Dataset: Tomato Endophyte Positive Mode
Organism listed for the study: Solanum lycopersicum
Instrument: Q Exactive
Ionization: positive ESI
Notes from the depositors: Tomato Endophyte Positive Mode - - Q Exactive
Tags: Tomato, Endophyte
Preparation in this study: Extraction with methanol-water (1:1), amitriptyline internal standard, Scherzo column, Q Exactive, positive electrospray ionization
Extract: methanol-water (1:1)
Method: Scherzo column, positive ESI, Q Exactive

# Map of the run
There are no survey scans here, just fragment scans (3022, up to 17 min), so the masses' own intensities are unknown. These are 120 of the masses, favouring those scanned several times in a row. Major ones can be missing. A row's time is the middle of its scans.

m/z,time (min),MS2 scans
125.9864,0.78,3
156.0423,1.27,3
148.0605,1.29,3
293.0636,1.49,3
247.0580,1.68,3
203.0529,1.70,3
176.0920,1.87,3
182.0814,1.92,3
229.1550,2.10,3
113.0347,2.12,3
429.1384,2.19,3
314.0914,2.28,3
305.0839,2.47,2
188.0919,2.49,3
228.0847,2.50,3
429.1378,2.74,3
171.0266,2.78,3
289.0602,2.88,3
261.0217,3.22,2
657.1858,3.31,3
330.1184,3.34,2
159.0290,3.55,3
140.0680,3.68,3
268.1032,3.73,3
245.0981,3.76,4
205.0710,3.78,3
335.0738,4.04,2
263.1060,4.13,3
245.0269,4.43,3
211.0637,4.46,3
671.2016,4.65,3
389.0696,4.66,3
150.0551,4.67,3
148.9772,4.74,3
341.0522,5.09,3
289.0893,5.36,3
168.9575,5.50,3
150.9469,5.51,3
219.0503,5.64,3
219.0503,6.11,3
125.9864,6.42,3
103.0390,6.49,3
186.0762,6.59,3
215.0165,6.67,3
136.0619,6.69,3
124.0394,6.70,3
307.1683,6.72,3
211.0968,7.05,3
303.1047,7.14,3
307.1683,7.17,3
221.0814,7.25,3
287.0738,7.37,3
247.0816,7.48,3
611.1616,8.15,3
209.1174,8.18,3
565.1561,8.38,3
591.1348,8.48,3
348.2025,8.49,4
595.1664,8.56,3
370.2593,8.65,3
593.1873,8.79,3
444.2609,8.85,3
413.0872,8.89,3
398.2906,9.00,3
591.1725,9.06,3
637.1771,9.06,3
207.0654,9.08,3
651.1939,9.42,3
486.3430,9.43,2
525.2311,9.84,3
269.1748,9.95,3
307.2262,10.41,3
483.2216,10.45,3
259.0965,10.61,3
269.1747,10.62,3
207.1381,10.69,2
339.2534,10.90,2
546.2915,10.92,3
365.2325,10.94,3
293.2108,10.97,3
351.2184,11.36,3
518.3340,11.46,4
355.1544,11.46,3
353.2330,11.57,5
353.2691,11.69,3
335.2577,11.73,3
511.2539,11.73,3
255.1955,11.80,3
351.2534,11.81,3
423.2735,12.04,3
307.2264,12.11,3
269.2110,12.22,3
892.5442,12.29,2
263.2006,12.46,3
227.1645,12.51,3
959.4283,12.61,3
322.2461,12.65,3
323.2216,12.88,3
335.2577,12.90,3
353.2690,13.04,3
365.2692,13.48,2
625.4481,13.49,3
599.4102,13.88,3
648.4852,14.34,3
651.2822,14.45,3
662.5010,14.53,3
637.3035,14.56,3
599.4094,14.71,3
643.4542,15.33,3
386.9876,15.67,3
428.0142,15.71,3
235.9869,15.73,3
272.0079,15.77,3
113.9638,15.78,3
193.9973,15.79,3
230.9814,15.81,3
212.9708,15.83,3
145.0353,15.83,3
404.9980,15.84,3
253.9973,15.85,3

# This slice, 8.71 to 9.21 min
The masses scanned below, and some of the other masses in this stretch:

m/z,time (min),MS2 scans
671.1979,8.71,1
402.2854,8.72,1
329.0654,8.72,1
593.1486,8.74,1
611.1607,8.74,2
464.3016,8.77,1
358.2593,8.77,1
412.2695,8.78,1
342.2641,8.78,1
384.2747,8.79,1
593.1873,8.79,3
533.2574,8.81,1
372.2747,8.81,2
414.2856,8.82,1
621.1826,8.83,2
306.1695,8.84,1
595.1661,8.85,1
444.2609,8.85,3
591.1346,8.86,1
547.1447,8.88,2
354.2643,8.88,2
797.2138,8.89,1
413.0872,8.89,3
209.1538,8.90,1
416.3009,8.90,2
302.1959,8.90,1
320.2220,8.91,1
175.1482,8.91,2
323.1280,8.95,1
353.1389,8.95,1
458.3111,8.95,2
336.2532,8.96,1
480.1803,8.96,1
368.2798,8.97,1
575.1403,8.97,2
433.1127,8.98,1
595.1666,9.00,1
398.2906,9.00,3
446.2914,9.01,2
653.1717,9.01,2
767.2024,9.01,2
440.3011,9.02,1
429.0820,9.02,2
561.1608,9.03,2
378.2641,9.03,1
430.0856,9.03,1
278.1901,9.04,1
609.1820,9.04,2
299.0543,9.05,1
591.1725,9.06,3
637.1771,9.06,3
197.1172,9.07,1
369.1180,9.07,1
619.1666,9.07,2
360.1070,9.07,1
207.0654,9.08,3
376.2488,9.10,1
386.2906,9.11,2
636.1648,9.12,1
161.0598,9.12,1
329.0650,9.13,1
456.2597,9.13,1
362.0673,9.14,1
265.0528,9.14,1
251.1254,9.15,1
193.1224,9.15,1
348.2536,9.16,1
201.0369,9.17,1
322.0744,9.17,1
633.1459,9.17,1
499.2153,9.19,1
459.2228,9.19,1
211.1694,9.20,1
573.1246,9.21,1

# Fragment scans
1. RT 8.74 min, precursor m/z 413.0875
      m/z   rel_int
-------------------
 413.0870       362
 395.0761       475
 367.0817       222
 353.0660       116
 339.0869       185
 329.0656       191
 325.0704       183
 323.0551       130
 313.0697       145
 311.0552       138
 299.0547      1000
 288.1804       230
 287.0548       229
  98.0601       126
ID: Ion formula C21H17O9+; adduct and structure open. (p = 0.99).
Peak formulas, by exact mass: 287.0548 = C15H11O6+; 299.0547 = C16H11O6+; 311.0552 = C17H11O6+; 313.0697 = C17H13O6+; 323.0551 = C18H11O6+ (loss of C3H6O3); 325.0704 = C18H13O6+ (loss of C3H4O3); 329.0656 = C17H13O7+ (loss of C4H4O2); 339.0869 = C19H15O6+ (loss of C2H2O3); 353.0660 = C19H13O7+ (loss of C2H4O2); 367.0817 = C20H15O7+ (loss of CH2O2); 395.0761 = C21H15O8+ (loss of H2O); 413.0870 = C21H17O9+ (precursor)

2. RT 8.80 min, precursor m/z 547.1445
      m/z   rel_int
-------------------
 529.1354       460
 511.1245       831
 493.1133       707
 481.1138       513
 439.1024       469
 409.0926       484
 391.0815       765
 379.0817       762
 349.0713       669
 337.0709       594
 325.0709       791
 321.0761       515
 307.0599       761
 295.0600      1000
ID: Ion formula C26H27O13+; adduct and structure open. (p = 1.00). Class: Flavonoids.
Peak formulas, by exact mass: 295.0600 = C17H11O5+; 307.0599 = C18H11O5+; 321.0761 = C19H13O5+; 325.0709 = C18H13O6+; 337.0709 = C19H13O6+; 349.0713 = C20H13O6+; 379.0817 = C21H15O7+; 409.0926 = C22H17O8+; 439.1024 = C23H19O9+; 481.1138 = C25H21O10+; 493.1133 = C26H21O10+ (loss of 3 H2O); 511.1245 = C26H23O11+ (loss of 2 H2O); 529.1354 = C26H25O12+ (loss of H2O)
Candidates for C26H28O14 [M+H-H2O]+, with the chance of each: Schaftoside, O=c1cc(-c2ccc(O)cc2)oc2c(C3OCC(O)C(O)C3O)c(O)c(C3OC(CO)C(O)C(O)C3O)c(O)c12 0.15; Isoschaftoside, O=c1cc(-c2ccc(O)cc2)oc2c(C3OC(CO)C(O)C(O)C3O)c(O)c(C3OCC(O)C(O)C3O)c(O)c12 0.06; Apigenin 6-C-glucoside 8-C-arabinoside, O=c1cc(-c2ccc(O)cc2)oc2c(C3OC(CO)C(O)C3O)c(O)c(C3OC(CO)C(O)C(O)C3O)c(O)c12 0.04; none of these 0.75

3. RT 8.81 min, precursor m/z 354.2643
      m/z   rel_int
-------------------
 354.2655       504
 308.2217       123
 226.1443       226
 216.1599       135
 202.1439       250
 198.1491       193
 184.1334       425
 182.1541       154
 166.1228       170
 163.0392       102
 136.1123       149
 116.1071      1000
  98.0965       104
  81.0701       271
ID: Ion formula C20H36NO4+; adduct and structure open. (p = 0.99).
Peak formulas, by exact mass: 81.0701 = C6H9+; 98.0965 = C6H12N+; 116.1071 = C6H14NO+; 136.1123 = C9H14N+; 163.0392 = C9H7O3+; 166.1228 = C10H16NO+; 182.1541 = C11H20NO+; 184.1334 = C10H18NO2+; 198.1491 = C11H20NO2+; 202.1439 = C10H20NO3+; 216.1599 = C11H22NO3+; 226.1443 = C12H20NO3+; 308.2217 = C18H30NO3+ (loss of C2H6O); 354.2655 = C20H36NO4+ (precursor)

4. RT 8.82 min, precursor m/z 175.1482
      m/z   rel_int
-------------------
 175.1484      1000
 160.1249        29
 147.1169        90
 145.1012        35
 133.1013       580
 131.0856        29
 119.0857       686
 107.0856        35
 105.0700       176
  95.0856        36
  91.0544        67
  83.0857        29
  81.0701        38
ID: Ion formula C13H19+; adduct and structure open. (p = 1.00).
Peak formulas, by exact mass: 81.0701 = C6H9+ (loss of C7H10); 83.0857 = C6H11+ (loss of C7H8); 91.0544 = C7H7+ (loss of C6H12); 95.0856 = C7H11+ (loss of C6H8); 105.0700 = C8H9+ (loss of C5H10); 107.0856 = C8H11+ (loss of C5H8); 119.0857 = C9H11+ (loss of C4H8); 131.0856 = C10H11+ (loss of C3H8); 133.1013 = C10H13+ (loss of C3H6); 145.1012 = C11H13+ (loss of C2H6); 147.1169 = C11H15+ (loss of C2H4); 175.1484 = C13H19+ (precursor)
Candidates for C13H20O [M+H-H2O]+, with the chance of each: 2,5,5-trimethyl-1,3,6,7-tetrahydronaphthalen-2-ol, CC1(O)CC=C2C(=CCCC2(C)C)C1 0.12; CC1=CC2=CC(O)CC(C)(C)C2CC1 (in silico) 0.03; none of these 0.85

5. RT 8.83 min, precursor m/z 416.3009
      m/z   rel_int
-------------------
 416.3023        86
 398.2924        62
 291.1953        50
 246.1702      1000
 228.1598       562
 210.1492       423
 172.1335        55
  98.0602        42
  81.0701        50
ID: Ion C22H42NO6+, likely [M+H]+ of C22H41NO6; structure open. (p = 0.78).
Peak formulas, by exact mass: 81.0701 = C6H9+; 98.0602 = C5H8NO+; 172.1335 = C9H18NO2+; 210.1492 = C12H20NO2+; 228.1598 = C12H22NO3+; 246.1702 = C12H24NO4+; 398.2924 = C22H40NO5+ (loss of H2O); 416.3023 = C22H42NO6+ (precursor)

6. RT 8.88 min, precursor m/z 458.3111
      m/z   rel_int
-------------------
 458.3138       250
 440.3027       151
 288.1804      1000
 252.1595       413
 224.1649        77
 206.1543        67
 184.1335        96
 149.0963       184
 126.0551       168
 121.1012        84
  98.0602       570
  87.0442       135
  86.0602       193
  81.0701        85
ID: Ion formula C24H44NO7+; adduct and structure open. (p = 0.95).
Peak formulas, by exact mass: 81.0701 = C6H9+; 86.0602 = C4H8NO+; 87.0442 = C4H7O2+; 98.0602 = C5H8NO+; 121.1012 = C9H13+; 126.0551 = C6H8NO2+; 149.0963 = C10H13O+; 184.1335 = C10H18NO2+; 206.1543 = C13H20NO+; 224.1649 = C13H22NO2+; 252.1595 = C14H22NO3+; 288.1804 = C14H26NO5+; 440.3027 = C24H42NO6+ (loss of H2O); 458.3138 = C24H44NO7+ (precursor)

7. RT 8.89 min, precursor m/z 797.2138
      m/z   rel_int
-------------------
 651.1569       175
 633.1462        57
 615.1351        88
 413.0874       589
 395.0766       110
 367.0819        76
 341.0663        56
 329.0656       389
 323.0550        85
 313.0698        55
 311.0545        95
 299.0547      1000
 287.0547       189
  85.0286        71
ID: Ion C35H41O21+, likely [M+H]+ of C35H40O21; structure open. (p = 0.96). Class: Flavonoids.
Peak formulas, by exact mass: 85.0286 = C4H5O2+; 287.0547 = C15H11O6+; 299.0547 = C16H11O6+; 311.0545 = C17H11O6+; 313.0698 = C17H13O6+; 323.0550 = C18H11O6+; 329.0656 = C17H13O7+; 341.0663 = C18H13O7+; 367.0819 = C20H15O7+; 395.0766 = C21H15O8+; 413.0874 = C21H17O9+; 615.1351 = C29H27O15+; 633.1462 = C29H29O16+; 651.1569 = C29H31O17+

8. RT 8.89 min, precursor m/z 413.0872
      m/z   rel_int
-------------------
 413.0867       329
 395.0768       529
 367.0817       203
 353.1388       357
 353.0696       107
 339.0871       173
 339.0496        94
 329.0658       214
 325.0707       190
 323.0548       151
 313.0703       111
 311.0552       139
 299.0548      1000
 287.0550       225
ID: Ion formula C21H17O9+; adduct and structure open. (p = 0.99).
Peak formulas, by exact mass: 287.0550 = C15H11O6+; 299.0548 = C16H11O6+; 311.0552 = C17H11O6+; 313.0703 = C17H13O6+; 323.0548 = C18H11O6+ (loss of C3H6O3); 325.0707 = C18H13O6+ (loss of C3H4O3); 329.0658 = C17H13O7+ (loss of C4H4O2); 339.0496 = C18H11O7+ (loss of C3H6O2); 339.0871 = C19H15O6+ (loss of C2H2O3); 367.0817 = C20H15O7+ (loss of CH2O2); 395.0768 = C21H15O8+ (loss of H2O); 413.0867 = C21H17O9+ (precursor)

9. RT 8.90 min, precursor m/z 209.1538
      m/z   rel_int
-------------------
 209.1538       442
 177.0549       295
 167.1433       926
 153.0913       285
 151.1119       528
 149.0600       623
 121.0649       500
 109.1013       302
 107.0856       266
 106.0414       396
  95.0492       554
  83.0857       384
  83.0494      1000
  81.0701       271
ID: Ion formula C13H21O2+; adduct and structure open. (p = 1.00).
Peak formulas, by exact mass: 81.0701 = C6H9+; 83.0494 = C5H7O+; 83.0857 = C6H11+; 95.0492 = C6H7O+; 106.0414 = C7H6O+•; 107.0856 = C8H11+; 109.1013 = C8H13+; 121.0649 = C8H9O+ (loss of C5H12O); 151.1119 = C10H15O+ (loss of C3H6O); 153.0913 = C9H13O2+ (loss of C4H8); 167.1433 = C11H19O+ (loss of C2H2O); 209.1538 = C13H21O2+ (precursor)

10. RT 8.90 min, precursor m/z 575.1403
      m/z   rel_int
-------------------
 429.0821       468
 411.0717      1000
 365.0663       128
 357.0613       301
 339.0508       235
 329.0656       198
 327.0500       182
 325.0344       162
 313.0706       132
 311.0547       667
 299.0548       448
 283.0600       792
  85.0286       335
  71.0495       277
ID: Ion C27H27O14+, likely [M+H]+ of C27H26O14; structure open. (p = 0.95). Class: Flavonoids.
Peak formulas, by exact mass: 71.0495 = C4H7O+; 85.0286 = C4H5O2+; 283.0600 = C16H11O5+; 299.0548 = C16H11O6+; 311.0547 = C17H11O6+; 313.0706 = C17H13O6+; 325.0344 = C17H9O7+; 327.0500 = C17H11O7+; 329.0656 = C17H13O7+; 339.0508 = C18H11O7+; 357.0613 = C18H13O8+; 365.0663 = C20H13O7+; 411.0717 = C21H15O9+; 429.0821 = C21H17O10+

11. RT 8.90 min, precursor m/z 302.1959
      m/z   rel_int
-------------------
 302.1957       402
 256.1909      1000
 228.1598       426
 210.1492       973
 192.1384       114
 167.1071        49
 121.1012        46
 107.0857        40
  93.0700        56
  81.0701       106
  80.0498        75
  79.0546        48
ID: Ion C15H28NO5+, likely [M+H]+ of C15H27NO5; structure open. (p = 0.97).
Peak formulas, by exact mass: 79.0546 = C6H7+; 80.0498 = C5H6N+; 81.0701 = C6H9+; 93.0700 = C7H9+; 107.0857 = C8H11+; 121.1012 = C9H13+; 167.1071 = C10H15O2+; 192.1384 = C12H18NO+; 210.1492 = C12H20NO2+ (loss of C3H8O3); 228.1598 = C12H22NO3+ (loss of C3H6O2); 256.1909 = C14H26NO3+ (loss of CH2O2); 302.1957 = C15H28NO5+ (precursor)

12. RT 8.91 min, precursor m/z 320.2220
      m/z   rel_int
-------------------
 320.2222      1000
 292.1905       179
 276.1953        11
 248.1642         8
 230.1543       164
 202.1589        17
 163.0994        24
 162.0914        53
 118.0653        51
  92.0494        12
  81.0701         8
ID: Ion formula C19H30NO3+; adduct and structure open. (p = 1.00).
Peak formulas, by exact mass: 81.0701 = C6H9+; 92.0494 = C6H6N+; 118.0653 = C8H8N+; 162.0914 = C10H12NO+; 163.0994 = C10H13NO+•; 202.1589 = C14H20N+; 230.1543 = C15H20NO+ (loss of C4H10O2); 248.1642 = C15H22NO2+ (loss of C4H8O); 276.1953 = C17H26NO2+ (loss of C2H4O); 292.1905 = C17H26NO3+ (loss of C2H4); 320.2222 = C19H30NO3+ (precursor)

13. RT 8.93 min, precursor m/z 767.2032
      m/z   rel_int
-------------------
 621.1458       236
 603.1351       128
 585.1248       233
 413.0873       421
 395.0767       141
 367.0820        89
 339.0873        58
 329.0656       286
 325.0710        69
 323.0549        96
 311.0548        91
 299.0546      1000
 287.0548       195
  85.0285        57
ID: Ion C34H39O20+, likely [M+H]+ of C34H38O20; structure open. (p = 0.94). Class: Flavonoids.
Peak formulas, by exact mass: 85.0285 = C4H5O2+; 287.0548 = C15H11O6+; 299.0546 = C16H11O6+; 311.0548 = C17H11O6+; 323.0549 = C18H11O6+; 325.0710 = C18H13O6+; 329.0656 = C17H13O7+; 339.0873 = C19H15O6+; 367.0820 = C20H15O7+; 395.0767 = C21H15O8+; 413.0873 = C21H17O9+; 585.1248 = C28H25O14+; 603.1351 = C28H27O15+; 621.1458 = C28H29O16+

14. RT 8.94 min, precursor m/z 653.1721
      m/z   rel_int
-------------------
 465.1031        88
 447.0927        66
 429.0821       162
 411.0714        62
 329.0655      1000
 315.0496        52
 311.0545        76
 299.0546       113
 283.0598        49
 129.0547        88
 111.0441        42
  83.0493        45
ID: Ion C29H33O17+, likely [M+H]+ of C29H32O17; structure open. (p = 0.99).
Peak formulas, by exact mass: 83.0493 = C5H7O+; 111.0441 = C6H7O2+; 129.0547 = C6H9O3+; 283.0598 = C16H11O5+; 299.0546 = C16H11O6+; 311.0545 = C17H11O6+; 315.0496 = C16H11O7+; 329.0655 = C17H13O7+; 411.0714 = C21H15O9+; 429.0821 = C21H17O10+; 447.0927 = C21H19O11+; 465.1031 = C21H21O12+

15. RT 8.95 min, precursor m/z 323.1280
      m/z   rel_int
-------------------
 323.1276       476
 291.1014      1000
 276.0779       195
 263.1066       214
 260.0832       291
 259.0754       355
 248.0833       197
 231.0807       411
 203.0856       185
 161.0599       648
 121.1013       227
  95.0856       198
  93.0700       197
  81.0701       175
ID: Ion formula C20H19O4+; adduct and structure open. (p = 1.00).
Peak formulas, by exact mass: 81.0701 = C6H9+; 93.0700 = C7H9+; 95.0856 = C7H11+; 121.1013 = C9H13+; 161.0599 = C10H9O2+; 203.0856 = C16H11+; 231.0807 = C17H11O+ (loss of C3H8O3); 248.0833 = C17H12O2+•; 259.0754 = C18H11O2+; 260.0832 = C18H12O2+•; 263.1066 = C18H15O2+ (loss of C2H4O2); 276.0779 = C18H12O3+•; 291.1014 = C19H15O3+ (loss of CH4O); 323.1276 = C20H19O4+ (precursor)

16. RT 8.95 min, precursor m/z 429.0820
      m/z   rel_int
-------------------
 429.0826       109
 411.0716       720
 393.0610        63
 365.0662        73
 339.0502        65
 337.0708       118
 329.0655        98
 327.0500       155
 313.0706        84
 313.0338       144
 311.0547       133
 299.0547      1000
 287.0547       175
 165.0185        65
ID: Ion formula C21H17O10+; adduct and structure open. (p = 1.00). Class: Flavonoids.
Peak formulas, by exact mass: 165.0185 = C8H5O4+; 287.0547 = C15H11O6+; 299.0547 = C16H11O6+; 311.0547 = C17H11O6+; 313.0338 = C16H9O7+; 313.0706 = C17H13O6+; 327.0500 = C17H11O7+; 329.0655 = C17H13O7+; 337.0708 = C19H13O6+ (loss of C2H4O4); 339.0502 = C18H11O7+ (loss of C3H6O3); 365.0662 = C20H13O7+ (loss of CH2O2 + H2O); 393.0610 = C21H13O8+ (loss of 2 H2O); 411.0716 = C21H15O9+ (loss of H2O); 429.0826 = C21H17O10+ (precursor)

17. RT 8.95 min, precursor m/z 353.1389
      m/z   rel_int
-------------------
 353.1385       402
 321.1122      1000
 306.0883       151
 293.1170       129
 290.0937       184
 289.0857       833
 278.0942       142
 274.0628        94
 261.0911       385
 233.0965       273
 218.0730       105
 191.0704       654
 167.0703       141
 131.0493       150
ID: Ion formula C21H21O5+; adduct and structure open. (p = 1.00).
Peak formulas, by exact mass: 131.0493 = C9H7O+; 167.0703 = C9H11O3+; 191.0704 = C11H11O3+; 218.0730 = C16H10O+•; 233.0965 = C17H13O+; 261.0911 = C18H13O2+ (loss of C3H8O3); 278.0942 = C18H14O3+•; 289.0857 = C19H13O3+; 290.0937 = C19H14O3+•; 293.1170 = C19H17O3+ (loss of C2H4O2); 306.0883 = C19H14O4+•; 321.1122 = C20H17O4+ (loss of CH4O); 353.1385 = C21H21O5+ (precursor)

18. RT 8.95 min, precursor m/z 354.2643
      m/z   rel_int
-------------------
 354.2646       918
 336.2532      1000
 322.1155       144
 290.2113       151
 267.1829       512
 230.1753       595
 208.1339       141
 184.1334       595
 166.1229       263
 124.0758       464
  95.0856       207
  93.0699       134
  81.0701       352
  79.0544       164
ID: Ion formula C20H36NO4+; adduct and structure open. (p = 1.00).
Peak formulas, by exact mass: 79.0544 = C6H7+; 81.0701 = C6H9+; 93.0699 = C7H9+; 95.0856 = C7H11+; 124.0758 = C7H10NO+; 166.1229 = C10H16NO+; 184.1334 = C10H18NO2+; 208.1339 = C12H18NO2+; 230.1753 = C12H24NO3+; 267.1829 = C15H25NO3+•; 290.2113 = C18H28NO2+; 336.2532 = C20H34NO3+ (loss of H2O); 354.2646 = C20H36NO4+ (precursor)

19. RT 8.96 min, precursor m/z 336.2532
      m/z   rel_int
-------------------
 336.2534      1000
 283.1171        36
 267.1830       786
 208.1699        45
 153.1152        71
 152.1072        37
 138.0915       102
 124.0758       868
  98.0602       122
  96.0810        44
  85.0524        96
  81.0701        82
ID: Ion formula C20H34NO3+; adduct and structure open. (p = 1.00).
Peak formulas, by exact mass: 81.0701 = C6H9+; 96.0810 = C6H10N+; 98.0602 = C5H8NO+; 124.0758 = C7H10NO+; 138.0915 = C8H12NO+; 152.1072 = C9H14NO+; 208.1699 = C13H22NO+; 267.1830 = C15H25NO3+•; 336.2534 = C20H34NO3+ (precursor)

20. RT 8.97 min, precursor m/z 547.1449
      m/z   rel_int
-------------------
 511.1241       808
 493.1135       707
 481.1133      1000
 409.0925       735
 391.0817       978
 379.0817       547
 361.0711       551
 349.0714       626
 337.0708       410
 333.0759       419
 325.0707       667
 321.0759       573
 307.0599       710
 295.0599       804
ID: Ion formula C26H27O13+; adduct and structure open. (p = 1.00). Class: Flavonoids.
Peak formulas, by exact mass: 295.0599 = C17H11O5+; 307.0599 = C18H11O5+; 321.0759 = C19H13O5+; 325.0707 = C18H13O6+; 333.0759 = C20H13O5+; 337.0708 = C19H13O6+; 349.0714 = C20H13O6+; 379.0817 = C21H15O7+; 409.0925 = C22H17O8+; 481.1133 = C25H21O10+; 493.1135 = C26H21O10+ (loss of 3 H2O); 511.1241 = C26H23O11+ (loss of 2 H2O)
Candidates for C26H28O14 [M+H-H2O]+, with the chance of each: Schaftoside, O=c1cc(-c2ccc(O)cc2)oc2c(C3OCC(O)C(O)C3O)c(O)c(C3OC(CO)C(O)C(O)C3O)c(O)c12 0.15; Isoschaftoside, O=c1cc(-c2ccc(O)cc2)oc2c(C3OC(CO)C(O)C(O)C3O)c(O)c(C3OCC(O)C(O)C3O)c(O)c12 0.06; Apigenin 6-C-glucoside 8-C-arabinoside, O=c1cc(-c2ccc(O)cc2)oc2c(C3OC(CO)C(O)C3O)c(O)c(C3OC(CO)C(O)C(O)C3O)c(O)c12 0.04; none of these 0.75

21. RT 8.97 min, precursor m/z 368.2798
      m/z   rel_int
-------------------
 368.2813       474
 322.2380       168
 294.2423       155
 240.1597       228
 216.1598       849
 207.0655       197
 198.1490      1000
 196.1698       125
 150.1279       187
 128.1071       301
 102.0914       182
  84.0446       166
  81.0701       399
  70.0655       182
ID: Ion formula probably C21H38NO4+. (p = 0.78).
Peak formulas, by exact mass: 70.0655 = C4H8N+; 81.0701 = C6H9+; 84.0446 = C4H6NO+; 102.0914 = C5H12NO+; 128.1071 = C7H14NO+; 150.1279 = C10H16N+; 196.1698 = C12H22NO+; 198.1490 = C11H20NO2+; 216.1598 = C11H22NO3+; 240.1597 = C13H22NO3+; 294.2423 = C18H32NO2+ (loss of C3H6O2); 322.2380 = C19H32NO3+ (loss of C2H6O); 368.2813 = C21H38NO4+ (precursor)

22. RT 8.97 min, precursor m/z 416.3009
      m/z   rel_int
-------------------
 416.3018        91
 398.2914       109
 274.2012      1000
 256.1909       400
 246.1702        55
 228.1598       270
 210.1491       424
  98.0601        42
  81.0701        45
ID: Ion formula probably C22H42NO6+. (p = 0.63).
Peak formulas, by exact mass: 81.0701 = C6H9+; 98.0601 = C5H8NO+; 210.1491 = C12H20NO2+; 228.1598 = C12H22NO3+; 246.1702 = C12H24NO4+; 256.1909 = C14H26NO3+; 274.2012 = C14H28NO4+; 398.2914 = C22H40NO5+ (loss of H2O); 416.3018 = C22H42NO6+ (precursor)

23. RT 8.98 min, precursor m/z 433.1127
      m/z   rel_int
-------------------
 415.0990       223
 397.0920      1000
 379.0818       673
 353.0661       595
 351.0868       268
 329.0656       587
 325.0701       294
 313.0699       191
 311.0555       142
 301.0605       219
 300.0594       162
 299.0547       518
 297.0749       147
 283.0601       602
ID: Ion formula C21H21O10+; adduct and structure open. (p = 1.00). Class: Flavonoids.
Peak formulas, by exact mass: 283.0601 = C16H11O5+; 297.0749 = C17H13O5+; 299.0547 = C16H11O6+; 311.0555 = C17H11O6+; 313.0699 = C17H13O6+; 325.0701 = C18H13O6+; 329.0656 = C17H13O7+; 351.0868 = C20H15O6+; 353.0661 = C19H13O7+; 379.0818 = C21H15O7+ (loss of 3 H2O); 397.0920 = C21H17O8+ (loss of 2 H2O)

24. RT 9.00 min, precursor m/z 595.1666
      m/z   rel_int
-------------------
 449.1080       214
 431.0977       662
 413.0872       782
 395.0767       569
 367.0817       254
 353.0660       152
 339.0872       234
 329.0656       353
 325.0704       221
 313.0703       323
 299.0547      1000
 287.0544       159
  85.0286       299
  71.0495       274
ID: Ion formula C27H31O15+; adduct and structure open. (p = 1.00).
Peak formulas, by exact mass: 71.0495 = C4H7O+; 85.0286 = C4H5O2+; 287.0544 = C15H11O6+; 299.0547 = C16H11O6+; 313.0703 = C17H13O6+; 325.0704 = C18H13O6+; 329.0656 = C17H13O7+; 339.0872 = C19H15O6+; 353.0660 = C19H13O7+; 367.0817 = C20H15O7+; 413.0872 = C21H17O9+; 431.0977 = C21H19O10+; 449.1080 = C21H21O11+

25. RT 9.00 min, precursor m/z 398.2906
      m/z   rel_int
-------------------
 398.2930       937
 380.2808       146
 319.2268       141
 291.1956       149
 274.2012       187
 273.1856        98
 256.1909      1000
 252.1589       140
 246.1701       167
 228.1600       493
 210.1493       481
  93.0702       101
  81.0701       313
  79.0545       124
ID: Ion formula probably C22H40NO5+. (p = 0.59).
Peak formulas, by exact mass: 79.0545 = C6H7+; 81.0701 = C6H9+; 93.0702 = C7H9+; 210.1493 = C12H20NO2+; 228.1600 = C12H22NO3+; 246.1701 = C12H24NO4+; 252.1589 = C14H22NO3+; 256.1909 = C14H26NO3+; 274.2012 = C14H28NO4+; 319.2268 = C20H31O3+; 380.2808 = C22H38NO4+ (loss of H2O); 398.2930 = C22H40NO5+ (precursor)

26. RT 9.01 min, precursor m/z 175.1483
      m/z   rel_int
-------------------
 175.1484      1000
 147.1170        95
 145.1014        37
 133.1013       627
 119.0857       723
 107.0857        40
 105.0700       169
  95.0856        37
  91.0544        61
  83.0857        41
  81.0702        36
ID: Ion formula C13H19+; adduct and structure open. (p = 1.00).
Peak formulas, by exact mass: 81.0702 = C6H9+ (loss of C7H10); 83.0857 = C6H11+ (loss of C7H8); 91.0544 = C7H7+ (loss of C6H12); 95.0856 = C7H11+ (loss of C6H8); 105.0700 = C8H9+ (loss of C5H10); 107.0857 = C8H11+ (loss of C5H8); 119.0857 = C9H11+ (loss of C4H8); 133.1013 = C10H13+ (loss of C3H6); 145.1014 = C11H13+ (loss of C2H6); 147.1170 = C11H15+ (loss of C2H4); 175.1484 = C13H19+ (precursor)
Candidates for C13H20O [M+H-H2O]+, with the chance of each: 2,5,5-trimethyl-1,3,6,7-tetrahydronaphthalen-2-ol, CC1(O)CC=C2C(=CCCC2(C)C)C1 0.12; CC1=CC2=CC(O)CC(C)(C)C2CC1 (in silico) 0.03; none of these 0.85

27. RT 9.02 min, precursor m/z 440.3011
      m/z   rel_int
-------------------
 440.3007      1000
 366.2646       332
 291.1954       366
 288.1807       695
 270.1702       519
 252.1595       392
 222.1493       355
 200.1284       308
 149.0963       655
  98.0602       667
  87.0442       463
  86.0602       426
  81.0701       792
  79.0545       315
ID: Ion formula C24H42NO6+; adduct and structure open. (p = 0.96).
Peak formulas, by exact mass: 79.0545 = C6H7+; 81.0701 = C6H9+; 86.0602 = C4H8NO+; 87.0442 = C4H7O2+; 98.0602 = C5H8NO+; 149.0963 = C10H13O+; 200.1284 = C10H18NO3+; 222.1493 = C13H20NO2+; 252.1595 = C14H22NO3+; 270.1702 = C14H24NO4+; 288.1807 = C14H26NO5+; 291.1954 = C18H27O3+; 366.2646 = C21H36NO4+ (loss of C3H6O2); 440.3007 = C24H42NO6+ (precursor)

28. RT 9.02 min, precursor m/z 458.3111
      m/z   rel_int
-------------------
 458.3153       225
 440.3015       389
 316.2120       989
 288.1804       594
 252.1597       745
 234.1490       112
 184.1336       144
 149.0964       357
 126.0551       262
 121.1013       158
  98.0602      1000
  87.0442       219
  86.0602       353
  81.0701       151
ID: Ion formula C24H44NO7+; adduct and structure open. (p = 0.95).
Peak formulas, by exact mass: 81.0701 = C6H9+; 86.0602 = C4H8NO+; 87.0442 = C4H7O2+; 98.0602 = C5H8NO+; 121.1013 = C9H13+; 126.0551 = C6H8NO2+; 149.0964 = C10H13O+; 184.1336 = C10H18NO2+; 234.1490 = C14H20NO2+; 252.1597 = C14H22NO3+; 288.1804 = C14H26NO5+; 316.2120 = C16H30NO5+; 440.3015 = C24H42NO6+ (loss of H2O); 458.3153 = C24H44NO7+ (precursor)

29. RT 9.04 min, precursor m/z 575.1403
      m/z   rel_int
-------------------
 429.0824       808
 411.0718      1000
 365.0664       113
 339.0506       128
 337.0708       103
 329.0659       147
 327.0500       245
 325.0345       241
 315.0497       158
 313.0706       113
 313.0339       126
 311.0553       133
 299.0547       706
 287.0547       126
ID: Ion C27H27O14+, likely [M+H]+ of C27H26O14; structure open. (p = 0.98). Class: Flavonoids.
Peak formulas, by exact mass: 287.0547 = C15H11O6+; 299.0547 = C16H11O6+; 311.0553 = C17H11O6+; 313.0339 = C16H9O7+; 313.0706 = C17H13O6+; 315.0497 = C16H11O7+; 325.0345 = C17H9O7+; 327.0500 = C17H11O7+; 329.0659 = C17H13O7+; 337.0708 = C19H13O6+; 339.0506 = C18H11O7+; 365.0664 = C20H13O7+; 411.0718 = C21H15O9+; 429.0824 = C21H17O10+

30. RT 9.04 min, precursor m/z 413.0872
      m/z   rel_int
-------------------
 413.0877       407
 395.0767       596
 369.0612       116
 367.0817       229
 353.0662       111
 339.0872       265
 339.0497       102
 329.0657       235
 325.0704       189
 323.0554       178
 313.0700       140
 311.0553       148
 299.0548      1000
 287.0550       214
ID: Ion formula C21H17O9+; adduct and structure open. May be an in-source fragment. (p = 0.99).
Peak formulas, by exact mass: 287.0550 = C15H11O6+; 299.0548 = C16H11O6+; 311.0553 = C17H11O6+; 313.0700 = C17H13O6+; 323.0554 = C18H11O6+ (loss of C3H6O3); 325.0704 = C18H13O6+ (loss of C3H4O3); 329.0657 = C17H13O7+ (loss of C4H4O2); 339.0497 = C18H11O7+ (loss of C3H6O2); 339.0872 = C19H15O6+ (loss of C2H2O3); 353.0662 = C19H13O7+ (loss of C2H4O2); 367.0817 = C20H15O7+ (loss of CH2O2); 369.0612 = C19H13O8+ (loss of C2H4O); 395.0767 = C21H15O8+ (loss of H2O); 413.0877 = C21H17O9+ (precursor)

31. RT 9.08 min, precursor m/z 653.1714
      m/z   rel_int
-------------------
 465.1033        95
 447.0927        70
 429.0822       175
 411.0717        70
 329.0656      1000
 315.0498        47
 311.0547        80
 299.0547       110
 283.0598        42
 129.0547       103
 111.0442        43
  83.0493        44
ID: Ion C29H33O17+, likely [M+H]+ of C29H32O17; structure open. (p = 0.99).
Peak formulas, by exact mass: 83.0493 = C5H7O+; 111.0442 = C6H7O2+; 129.0547 = C6H9O3+; 283.0598 = C16H11O5+; 299.0547 = C16H11O6+; 311.0547 = C17H11O6+; 315.0498 = C16H11O7+; 329.0656 = C17H13O7+; 411.0717 = C21H15O9+; 429.0822 = C21H17O10+; 447.0927 = C21H19O11+; 465.1033 = C21H21O12+

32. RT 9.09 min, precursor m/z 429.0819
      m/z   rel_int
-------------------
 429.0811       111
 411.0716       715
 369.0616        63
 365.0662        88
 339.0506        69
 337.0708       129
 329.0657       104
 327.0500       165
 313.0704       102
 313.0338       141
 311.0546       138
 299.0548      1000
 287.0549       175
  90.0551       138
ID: Ion formula C21H17O10+; adduct and structure open. (p = 1.00). Class: Flavonoids.
Peak formulas, by exact mass: 287.0549 = C15H11O6+; 299.0548 = C16H11O6+; 311.0546 = C17H11O6+; 313.0338 = C16H9O7+; 313.0704 = C17H13O6+; 327.0500 = C17H11O7+; 329.0657 = C17H13O7+; 337.0708 = C19H13O6+ (loss of C2H4O4); 339.0506 = C18H11O7+ (loss of C3H6O3); 365.0662 = C20H13O7+ (loss of CH2O2 + H2O); 369.0616 = C19H13O8+ (loss of C2H4O2); 411.0716 = C21H15O9+ (loss of H2O); 429.0811 = C21H17O10+ (precursor)

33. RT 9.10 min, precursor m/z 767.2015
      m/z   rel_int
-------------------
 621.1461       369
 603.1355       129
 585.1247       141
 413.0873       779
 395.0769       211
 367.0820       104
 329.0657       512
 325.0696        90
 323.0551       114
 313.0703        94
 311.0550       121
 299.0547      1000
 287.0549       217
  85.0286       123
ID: Ion C34H39O20+, likely [M+H]+ of C34H38O20; structure open. (p = 0.94). Class: Flavonoids.
Peak formulas, by exact mass: 85.0286 = C4H5O2+; 287.0549 = C15H11O6+; 299.0547 = C16H11O6+; 311.0550 = C17H11O6+; 313.0703 = C17H13O6+; 323.0551 = C18H11O6+; 325.0696 = C18H13O6+; 329.0657 = C17H13O7+; 367.0820 = C20H15O7+; 395.0769 = C21H15O8+; 413.0873 = C21H17O9+; 585.1247 = C28H25O14+; 603.1355 = C28H27O15+; 621.1461 = C28H29O16+

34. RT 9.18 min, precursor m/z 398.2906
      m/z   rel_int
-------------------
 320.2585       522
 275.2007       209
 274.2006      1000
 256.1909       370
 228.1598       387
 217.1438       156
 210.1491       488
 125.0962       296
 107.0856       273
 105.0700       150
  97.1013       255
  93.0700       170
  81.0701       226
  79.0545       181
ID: Ion C22H40NO5+, likely [M+H]+ of C22H39NO5; structure open. (p = 0.82).
Peak formulas, by exact mass: 79.0545 = C6H7+; 81.0701 = C6H9+; 93.0700 = C7H9+; 97.1013 = C7H13+; 105.0700 = C8H9+; 107.0856 = C8H11+; 125.0962 = C8H13O+; 210.1491 = C12H20NO2+; 217.1438 = C11H21O4+; 228.1598 = C12H22NO3+; 256.1909 = C14H26NO3+; 274.2006 = C14H28NO4+; 320.2585 = C20H34NO2+ (loss of C2H6O3)

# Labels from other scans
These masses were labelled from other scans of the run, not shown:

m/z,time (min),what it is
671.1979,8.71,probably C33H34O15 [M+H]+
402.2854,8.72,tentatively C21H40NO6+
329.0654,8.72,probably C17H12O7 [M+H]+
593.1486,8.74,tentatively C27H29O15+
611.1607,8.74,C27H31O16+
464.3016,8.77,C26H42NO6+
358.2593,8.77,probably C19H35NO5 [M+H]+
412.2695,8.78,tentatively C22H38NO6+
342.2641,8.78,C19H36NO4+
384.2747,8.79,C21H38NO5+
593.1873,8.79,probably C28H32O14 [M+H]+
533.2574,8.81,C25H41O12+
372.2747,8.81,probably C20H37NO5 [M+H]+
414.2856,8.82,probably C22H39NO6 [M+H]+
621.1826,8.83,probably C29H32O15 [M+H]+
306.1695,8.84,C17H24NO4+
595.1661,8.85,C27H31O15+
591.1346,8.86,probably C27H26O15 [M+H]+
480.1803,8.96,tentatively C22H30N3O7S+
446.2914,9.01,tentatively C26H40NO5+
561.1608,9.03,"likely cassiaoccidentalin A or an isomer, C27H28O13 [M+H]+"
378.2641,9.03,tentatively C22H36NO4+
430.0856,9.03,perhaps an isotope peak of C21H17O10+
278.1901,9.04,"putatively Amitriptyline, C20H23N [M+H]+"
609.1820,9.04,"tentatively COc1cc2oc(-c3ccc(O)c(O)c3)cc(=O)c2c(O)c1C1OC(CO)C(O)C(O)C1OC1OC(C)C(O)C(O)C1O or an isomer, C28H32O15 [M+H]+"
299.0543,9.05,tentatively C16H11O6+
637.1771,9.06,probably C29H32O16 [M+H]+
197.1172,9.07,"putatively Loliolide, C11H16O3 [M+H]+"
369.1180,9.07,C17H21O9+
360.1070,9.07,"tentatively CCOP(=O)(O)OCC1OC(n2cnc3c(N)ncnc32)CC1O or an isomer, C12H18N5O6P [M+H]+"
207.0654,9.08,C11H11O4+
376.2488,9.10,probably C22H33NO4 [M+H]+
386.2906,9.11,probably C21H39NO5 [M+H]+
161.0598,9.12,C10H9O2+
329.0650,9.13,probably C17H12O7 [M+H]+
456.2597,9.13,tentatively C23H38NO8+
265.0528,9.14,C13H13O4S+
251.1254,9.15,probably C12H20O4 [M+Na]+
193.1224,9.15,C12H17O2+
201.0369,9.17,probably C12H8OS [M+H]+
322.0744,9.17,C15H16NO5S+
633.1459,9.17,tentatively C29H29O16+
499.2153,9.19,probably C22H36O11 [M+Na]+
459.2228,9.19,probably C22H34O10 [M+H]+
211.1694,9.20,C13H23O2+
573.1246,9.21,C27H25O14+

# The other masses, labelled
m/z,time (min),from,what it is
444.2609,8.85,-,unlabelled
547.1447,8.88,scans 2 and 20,C26H27O13+
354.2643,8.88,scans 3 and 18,C20H36NO4+
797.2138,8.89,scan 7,probably C35H40O21 [M+H]+
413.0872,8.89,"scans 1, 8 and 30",C21H17O9+
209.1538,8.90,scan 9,C13H21O2+
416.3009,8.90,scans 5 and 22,probably C22H41NO6 [M+H]+
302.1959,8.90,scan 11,probably C15H27NO5 [M+H]+
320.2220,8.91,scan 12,C19H30NO3+
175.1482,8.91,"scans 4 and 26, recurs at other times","C13H19+ (perhaps background, or a peak's tail)"
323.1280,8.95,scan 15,C20H19O4+
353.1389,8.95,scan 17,C21H21O5+
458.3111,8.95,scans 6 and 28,C24H44NO7+
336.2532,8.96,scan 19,C20H34NO3+
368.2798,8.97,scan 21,tentatively C21H38NO4+
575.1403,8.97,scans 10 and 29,probably C27H26O14 [M+H]+
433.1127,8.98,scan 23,C21H21O10+
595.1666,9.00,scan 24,C27H31O15+
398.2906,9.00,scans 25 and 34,probably C22H39NO5 [M+H]+
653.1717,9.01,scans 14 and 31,probably C29H32O17 [M+H]+
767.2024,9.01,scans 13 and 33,probably C34H38O20 [M+H]+
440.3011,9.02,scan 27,C24H42NO6+
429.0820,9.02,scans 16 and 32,C21H17O10+
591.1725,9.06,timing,probably [M+H-H2O]+ of the molecule that gives 609.1820 (C28H32O15)
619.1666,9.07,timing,probably [M+H-H2O]+ of the molecule that gives 637.1771 (C29H32O16)
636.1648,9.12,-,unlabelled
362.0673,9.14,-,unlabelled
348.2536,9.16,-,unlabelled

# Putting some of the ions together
- At 9.04 min, 2 masses probably come from one molecule, tentatively COc1cc2oc(-c3ccc(O)c(O)c3)cc(=O)c2c(O)c1C1OC(CO)C(O)C(O)C1OC1OC(C)C(O)C(O)C1O or an isomer (C28H32O15): 609.1820 [M+H]+ and 591.1725 [M+H-H2O]+.
- At 9.06 min, 2 masses probably come from one molecule, C29H32O16: 637.1771 [M+H]+ and 619.1666 [M+H-H2O]+.